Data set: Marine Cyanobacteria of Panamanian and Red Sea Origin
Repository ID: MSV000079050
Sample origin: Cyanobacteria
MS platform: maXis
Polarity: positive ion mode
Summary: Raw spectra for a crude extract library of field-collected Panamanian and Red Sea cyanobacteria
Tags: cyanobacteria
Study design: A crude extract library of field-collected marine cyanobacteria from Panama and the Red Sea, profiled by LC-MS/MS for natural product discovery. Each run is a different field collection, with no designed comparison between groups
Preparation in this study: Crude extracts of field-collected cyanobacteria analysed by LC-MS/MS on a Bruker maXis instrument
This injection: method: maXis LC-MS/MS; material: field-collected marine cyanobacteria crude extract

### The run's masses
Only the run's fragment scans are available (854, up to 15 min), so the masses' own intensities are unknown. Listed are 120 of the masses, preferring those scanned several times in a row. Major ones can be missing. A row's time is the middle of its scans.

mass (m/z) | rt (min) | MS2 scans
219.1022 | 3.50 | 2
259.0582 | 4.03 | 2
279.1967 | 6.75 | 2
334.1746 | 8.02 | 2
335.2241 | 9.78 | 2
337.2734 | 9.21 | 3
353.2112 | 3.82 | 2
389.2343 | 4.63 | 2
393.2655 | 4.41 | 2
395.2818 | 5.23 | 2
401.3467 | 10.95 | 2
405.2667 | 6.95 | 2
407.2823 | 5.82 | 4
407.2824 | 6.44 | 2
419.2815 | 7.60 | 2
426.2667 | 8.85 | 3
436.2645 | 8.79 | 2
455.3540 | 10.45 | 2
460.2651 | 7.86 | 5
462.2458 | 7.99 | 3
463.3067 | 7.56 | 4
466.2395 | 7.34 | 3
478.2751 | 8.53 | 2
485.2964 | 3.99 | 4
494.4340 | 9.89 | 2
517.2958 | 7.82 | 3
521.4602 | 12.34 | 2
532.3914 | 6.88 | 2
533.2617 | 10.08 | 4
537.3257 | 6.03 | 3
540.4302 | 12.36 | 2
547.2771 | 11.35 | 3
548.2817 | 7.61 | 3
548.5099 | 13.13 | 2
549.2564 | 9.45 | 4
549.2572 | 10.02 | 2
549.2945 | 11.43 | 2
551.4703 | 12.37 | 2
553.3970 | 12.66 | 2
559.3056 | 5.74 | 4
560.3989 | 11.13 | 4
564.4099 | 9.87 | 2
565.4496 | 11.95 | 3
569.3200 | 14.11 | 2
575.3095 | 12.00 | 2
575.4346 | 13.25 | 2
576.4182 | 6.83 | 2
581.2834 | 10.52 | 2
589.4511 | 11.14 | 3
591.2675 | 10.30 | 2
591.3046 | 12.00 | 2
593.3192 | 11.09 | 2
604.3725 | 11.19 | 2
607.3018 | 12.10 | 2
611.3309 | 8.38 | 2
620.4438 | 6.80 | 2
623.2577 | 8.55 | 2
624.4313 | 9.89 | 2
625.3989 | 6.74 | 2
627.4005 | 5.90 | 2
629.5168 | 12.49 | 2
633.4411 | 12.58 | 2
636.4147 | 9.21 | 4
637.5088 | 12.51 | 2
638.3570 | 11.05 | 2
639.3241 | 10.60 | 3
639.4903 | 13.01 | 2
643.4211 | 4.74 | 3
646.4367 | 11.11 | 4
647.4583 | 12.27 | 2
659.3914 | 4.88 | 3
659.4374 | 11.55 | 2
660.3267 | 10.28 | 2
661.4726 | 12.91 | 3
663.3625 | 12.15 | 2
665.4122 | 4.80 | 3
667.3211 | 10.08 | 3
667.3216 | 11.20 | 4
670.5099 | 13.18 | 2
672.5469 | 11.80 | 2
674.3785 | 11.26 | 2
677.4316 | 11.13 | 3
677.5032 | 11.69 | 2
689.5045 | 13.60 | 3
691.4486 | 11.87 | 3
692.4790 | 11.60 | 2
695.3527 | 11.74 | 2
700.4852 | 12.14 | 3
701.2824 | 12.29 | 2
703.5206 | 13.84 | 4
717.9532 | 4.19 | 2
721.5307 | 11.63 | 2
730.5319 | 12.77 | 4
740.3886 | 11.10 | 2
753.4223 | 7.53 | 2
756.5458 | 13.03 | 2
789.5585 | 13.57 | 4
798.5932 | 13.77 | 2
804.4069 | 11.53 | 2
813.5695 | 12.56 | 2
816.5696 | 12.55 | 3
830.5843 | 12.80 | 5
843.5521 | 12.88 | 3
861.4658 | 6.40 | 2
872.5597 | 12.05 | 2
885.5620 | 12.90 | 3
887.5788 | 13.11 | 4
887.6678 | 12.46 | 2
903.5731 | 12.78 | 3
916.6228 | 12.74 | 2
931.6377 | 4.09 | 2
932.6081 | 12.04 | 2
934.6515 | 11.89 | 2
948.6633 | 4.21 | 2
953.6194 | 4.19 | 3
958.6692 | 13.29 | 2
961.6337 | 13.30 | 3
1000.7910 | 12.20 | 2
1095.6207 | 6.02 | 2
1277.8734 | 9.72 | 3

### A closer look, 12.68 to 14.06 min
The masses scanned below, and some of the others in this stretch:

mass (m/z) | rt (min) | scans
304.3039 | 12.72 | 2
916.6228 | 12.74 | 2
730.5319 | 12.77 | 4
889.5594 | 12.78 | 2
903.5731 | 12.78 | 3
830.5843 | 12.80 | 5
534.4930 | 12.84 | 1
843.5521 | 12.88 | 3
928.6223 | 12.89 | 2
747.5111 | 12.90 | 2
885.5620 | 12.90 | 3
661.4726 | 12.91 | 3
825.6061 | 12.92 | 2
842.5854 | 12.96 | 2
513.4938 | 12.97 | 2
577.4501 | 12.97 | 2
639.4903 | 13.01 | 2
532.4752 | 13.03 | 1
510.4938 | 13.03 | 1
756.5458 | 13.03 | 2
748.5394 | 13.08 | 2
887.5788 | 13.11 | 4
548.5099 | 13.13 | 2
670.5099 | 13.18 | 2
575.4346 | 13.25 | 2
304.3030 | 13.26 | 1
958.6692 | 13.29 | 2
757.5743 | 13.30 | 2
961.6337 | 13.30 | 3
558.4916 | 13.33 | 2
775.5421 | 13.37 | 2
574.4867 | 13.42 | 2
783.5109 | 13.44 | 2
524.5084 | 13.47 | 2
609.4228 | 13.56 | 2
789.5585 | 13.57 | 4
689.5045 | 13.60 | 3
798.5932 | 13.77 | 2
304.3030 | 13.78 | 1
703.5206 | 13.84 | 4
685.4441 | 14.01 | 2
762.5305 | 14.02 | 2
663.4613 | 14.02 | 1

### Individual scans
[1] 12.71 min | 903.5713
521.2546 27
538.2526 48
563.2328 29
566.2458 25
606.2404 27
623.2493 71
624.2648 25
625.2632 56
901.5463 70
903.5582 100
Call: Tentatively C=Cc1c(C)c2cc3nc(c4c5nc(cc6[nH]c(cc1[nH]2)c(C)c6CC)C(C)=C5C(=O)OC4(O)C(=O)OC)C(CCC(=O)OCC=C(C)CCCC(C)CCCC(C)CCCC(C)C)C3C or a related isomer (C55H74N4O7, [M+H]+). A better scan would help confirm this.
Annotated peaks: 903.5582 = C55H75N4O7+ precursor | 625.2632 = C35H37N4O7+ | 624.2648 = C36H38N3O7+ | 623.2493 = C35H35N4O7+ | 563.2328 = C33H31N4O5+

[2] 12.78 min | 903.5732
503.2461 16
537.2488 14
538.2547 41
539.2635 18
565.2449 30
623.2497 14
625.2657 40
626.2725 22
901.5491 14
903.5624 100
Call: Tentatively C=Cc1c(C)c2cc3nc(c4c5nc(cc6[nH]c(cc1[nH]2)c(C)c6CC)C(C)=C5C(=O)OC4(O)C(=O)OC)C(CCC(=O)OCC=C(C)CCCC(C)CCCC(C)CCCC(C)C)C3C or a related isomer (C55H74N4O7, [M+H]+). A better scan would help confirm this.
Annotated peaks: 903.5624 = C55H75N4O7+ precursor | 625.2657 = C35H37N4O7+ | 623.2497 = C35H35N4O7+ | 565.2449 = C33H33N4O5+ | 537.2488 = C32H33N4O4+

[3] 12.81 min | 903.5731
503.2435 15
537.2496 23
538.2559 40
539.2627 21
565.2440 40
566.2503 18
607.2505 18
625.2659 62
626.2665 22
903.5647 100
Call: Tentatively C=Cc1c(C)c2cc3nc(c4c5nc(cc6[nH]c(cc1[nH]2)c(C)c6CC)C(C)=C5C(=O)OC4(O)C(=O)OC)C(CCC(=O)OCC=C(C)CCCC(C)CCCC(C)CCCC(C)C)C3C or a related isomer (C55H74N4O7, [M+H]+). A better scan would help confirm this.
Annotated peaks: 903.5647 = C55H75N4O7+ precursor | 625.2659 = C35H37N4O7+ | 565.2440 = C33H33N4O5+ | 537.2496 = C32H33N4O4+

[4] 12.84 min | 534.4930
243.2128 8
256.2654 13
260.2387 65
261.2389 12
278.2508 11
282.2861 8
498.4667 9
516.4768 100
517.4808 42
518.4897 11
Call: A weak lead: Cer 34:3;O2, C34H63NO3, [M+H]+.
Annotated peaks: 516.4768 = C34H62NO2+ loss of H2O | 498.4667 = C34H60NO+ loss of 2 H2O | 278.2508 = C18H32NO+ | 260.2387 = C18H30N+ | 256.2654 = C16H34NO+ | 243.2128 = C18H27+

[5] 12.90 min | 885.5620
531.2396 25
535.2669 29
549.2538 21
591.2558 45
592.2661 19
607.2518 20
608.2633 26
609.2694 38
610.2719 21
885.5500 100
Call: Tentative composition C55H73N4O6+. This ion alone may not settle the call.
Annotated peaks: 885.5500 = C55H73N4O6+ precursor | 609.2694 = C35H37N4O6+ | 607.2518 = C35H35N4O6+ | 592.2661 = C37H38NO6+ | 549.2538 = C33H33N4O4+ | 531.2396 = C33H31N4O3+

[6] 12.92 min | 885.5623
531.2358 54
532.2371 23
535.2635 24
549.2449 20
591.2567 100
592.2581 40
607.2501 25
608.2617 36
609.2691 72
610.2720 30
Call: Tentative composition C55H73N4O6+. This ion alone may not settle the call.
Annotated peaks: 609.2691 = C35H37N4O6+ | 607.2501 = C35H35N4O6+ | 591.2567 = C35H35N4O5+ | 531.2358 = C33H31N4O3+

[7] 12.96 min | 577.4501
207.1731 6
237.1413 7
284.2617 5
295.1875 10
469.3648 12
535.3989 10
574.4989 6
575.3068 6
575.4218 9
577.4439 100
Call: Tentative composition C35H61O6+. A better scan would help confirm this.

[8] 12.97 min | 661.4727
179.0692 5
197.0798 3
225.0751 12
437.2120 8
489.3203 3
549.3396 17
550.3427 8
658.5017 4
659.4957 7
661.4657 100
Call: Tentative composition C37H66NaO8+.
Annotated peaks: 661.4657 = C37H66NaO8+ precursor | 549.3396 = C29H50NaO8+ | 489.3203 = C27H46NaO6+ | 437.2120 = C21H34NaO8+

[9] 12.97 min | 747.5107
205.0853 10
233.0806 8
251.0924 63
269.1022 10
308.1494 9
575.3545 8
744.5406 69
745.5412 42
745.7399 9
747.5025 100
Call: Tentative composition C41H72NaO10+.
Annotated peaks: 747.5025 = C41H72NaO10+ precursor | 575.3545 = C31H52NaO8+ | 251.0924 = C13H15O5+

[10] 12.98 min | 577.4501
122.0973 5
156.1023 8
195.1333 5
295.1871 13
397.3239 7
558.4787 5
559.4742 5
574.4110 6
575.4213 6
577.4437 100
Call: Tentative composition C35H61O6+. A better scan would help confirm this.

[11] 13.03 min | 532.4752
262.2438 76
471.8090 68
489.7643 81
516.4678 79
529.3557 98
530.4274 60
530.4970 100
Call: Tentative composition C32H63NNaO3+. This ion alone may not settle the call.

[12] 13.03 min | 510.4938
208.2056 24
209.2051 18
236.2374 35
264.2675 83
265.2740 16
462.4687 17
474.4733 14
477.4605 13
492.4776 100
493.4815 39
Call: Tentative composition C32H64NO3+.
Annotated peaks: 492.4776 = C32H62NO2+ loss of H2O | 462.4687 = C31H60NO+ loss of CH4O2 | 264.2675 = C18H34N+ | 236.2374 = C16H30N+ | 208.2056 = C14H26N+

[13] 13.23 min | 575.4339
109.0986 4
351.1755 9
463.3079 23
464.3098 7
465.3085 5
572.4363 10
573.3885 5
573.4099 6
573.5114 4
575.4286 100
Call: Ion C33H60NaO6+, likely [M+Na]+ of C33H60O6; structure open.

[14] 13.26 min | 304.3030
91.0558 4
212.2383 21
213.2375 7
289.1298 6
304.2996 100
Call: Tentatively Benzododecinium, CCCCCCCCCCCC[N+](C)(C)Cc1ccccc1 or a related isomer (C21H38N, [M]+).
Annotated peaks: 304.2996 = C21H38N+ precursor | 212.2383 = C14H30N+ loss of C7H8 | 91.0558 = C7H7+

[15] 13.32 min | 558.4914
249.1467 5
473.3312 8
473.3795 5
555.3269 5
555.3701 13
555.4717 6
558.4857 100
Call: Composition C34H65NNaO3+; not identified further. This ion alone may not settle the call.

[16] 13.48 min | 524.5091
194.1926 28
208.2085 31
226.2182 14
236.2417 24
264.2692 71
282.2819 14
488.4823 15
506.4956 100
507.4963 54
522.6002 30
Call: Ion C33H66NO3+, likely [M+H]+ of C33H65NO3; structure open.
Annotated peaks: 506.4956 = C33H64NO2+ loss of H2O | 488.4823 = C33H62NO+ loss of 2 H2O | 282.2819 = C18H36NO+ | 264.2692 = C18H34N+ | 226.2182 = C14H28NO+ | 208.2085 = C14H26N+ | 194.1926 = C13H24N+

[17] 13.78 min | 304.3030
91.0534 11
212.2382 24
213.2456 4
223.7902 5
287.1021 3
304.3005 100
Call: Tentative composition C21H38N+.
Annotated peaks: 304.3005 = C21H38N+ precursor | 212.2382 = C14H30N+ loss of C7H8 | 91.0534 = C7H7+

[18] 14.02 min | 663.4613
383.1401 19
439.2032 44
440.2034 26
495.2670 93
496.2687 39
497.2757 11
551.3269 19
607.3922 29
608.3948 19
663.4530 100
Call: [M+H]+ of C42H63O4P, probably Tris(2,4-di-tert-butylphenyl)phosphate, CC(C)(C)c1ccc(OP(=O)(Oc2ccc(C(C)(C)C)cc2C(C)(C)C)Oc2ccc(C(C)(C)C)cc2C(C)(C)C)c(C(C)(C)C)c1. Class: Organic phosphoric acids and derivatives.
Chance of each structure for C42H63O4P [M+H]+: 0.83 Tris(2,4-di-tert-butylphenyl)phosphate, CC(C)(C)c1ccc(OP(=O)(Oc2ccc(C(C)(C)C)cc2C(C)(C)C)Oc2ccc(C(C)(C)C)cc2C(C)(C)C)c(C(C)(C)C)c1 | 0.17 other
Annotated peaks: 663.4530 = C42H64O4P+ precursor | 607.3922 = C38H56O4P+ loss of C4H8 | 551.3269 = C34H48O4P+ | 495.2670 = C30H40O4P+ | 439.2032 = C26H32O4P+ | 383.1401 = C22H24O4P+

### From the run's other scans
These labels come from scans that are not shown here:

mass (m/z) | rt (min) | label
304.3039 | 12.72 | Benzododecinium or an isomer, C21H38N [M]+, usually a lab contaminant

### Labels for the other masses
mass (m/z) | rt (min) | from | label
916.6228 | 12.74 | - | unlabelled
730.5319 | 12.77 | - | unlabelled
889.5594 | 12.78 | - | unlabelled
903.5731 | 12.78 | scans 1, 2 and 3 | tentatively C=Cc1c(C)c2cc3nc(c4c5nc(cc6[nH]c(cc1[nH]2)c(C)c6CC)C(C)=C5C(=O)OC4(O)C(=O)OC)C(CCC(=O)OCC=C(C)CCCC(C)CCCC(C)CCCC(C)C)C3C or an isomer, C55H74N4O7 [M+H]+
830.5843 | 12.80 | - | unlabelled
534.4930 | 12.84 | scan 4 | tentatively Cer 34:3;O2, C34H63NO3 [M+H]+
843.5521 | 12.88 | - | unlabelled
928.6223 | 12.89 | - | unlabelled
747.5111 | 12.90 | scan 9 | tentatively C41H72NaO10+
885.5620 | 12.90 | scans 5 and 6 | tentatively C55H73N4O6+
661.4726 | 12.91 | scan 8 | tentatively C37H66NaO8+
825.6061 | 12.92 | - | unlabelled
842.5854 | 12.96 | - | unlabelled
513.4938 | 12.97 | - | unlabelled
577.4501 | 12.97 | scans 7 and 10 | tentatively C35H61O6+
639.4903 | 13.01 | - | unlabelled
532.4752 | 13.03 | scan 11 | tentatively C32H63NNaO3+
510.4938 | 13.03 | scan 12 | tentatively C32H64NO3+
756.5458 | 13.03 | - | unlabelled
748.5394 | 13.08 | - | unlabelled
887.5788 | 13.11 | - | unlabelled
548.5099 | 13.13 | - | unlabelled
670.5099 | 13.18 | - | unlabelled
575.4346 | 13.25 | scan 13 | probably C33H60O6 [M+Na]+
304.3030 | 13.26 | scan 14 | tentatively Benzododecinium or an isomer, C21H38N [M]+, usually a lab contaminant
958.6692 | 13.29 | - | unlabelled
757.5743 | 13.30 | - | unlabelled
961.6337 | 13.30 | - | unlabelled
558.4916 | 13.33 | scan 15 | probably C34H65NNaO3+
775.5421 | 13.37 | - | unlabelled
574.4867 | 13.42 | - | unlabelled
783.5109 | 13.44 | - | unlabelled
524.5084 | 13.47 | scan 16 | probably C33H65NO3 [M+H]+
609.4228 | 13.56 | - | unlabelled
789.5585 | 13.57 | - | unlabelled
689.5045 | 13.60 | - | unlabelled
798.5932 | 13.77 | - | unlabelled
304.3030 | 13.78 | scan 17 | tentatively C21H38N+
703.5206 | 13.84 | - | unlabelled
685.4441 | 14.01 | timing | probably [M+Na]+ of the molecule that gives 663.4613 (likely Tris(2,4-di-tert-butylphenyl)phosphate), usually a lab contaminant
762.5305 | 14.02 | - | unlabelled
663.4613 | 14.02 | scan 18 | likely Tris(2,4-di-tert-butylphenyl)phosphate, C42H63O4P [M+H]+, usually a lab contaminant

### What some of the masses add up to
- At 14.02 min, 2 masses probably come from one molecule, likely Tris(2,4-di-tert-butylphenyl)phosphate (C42H63O4P), usually a lab contaminant: 663.4613 [M+H]+ and 685.4441 [M+Na]+.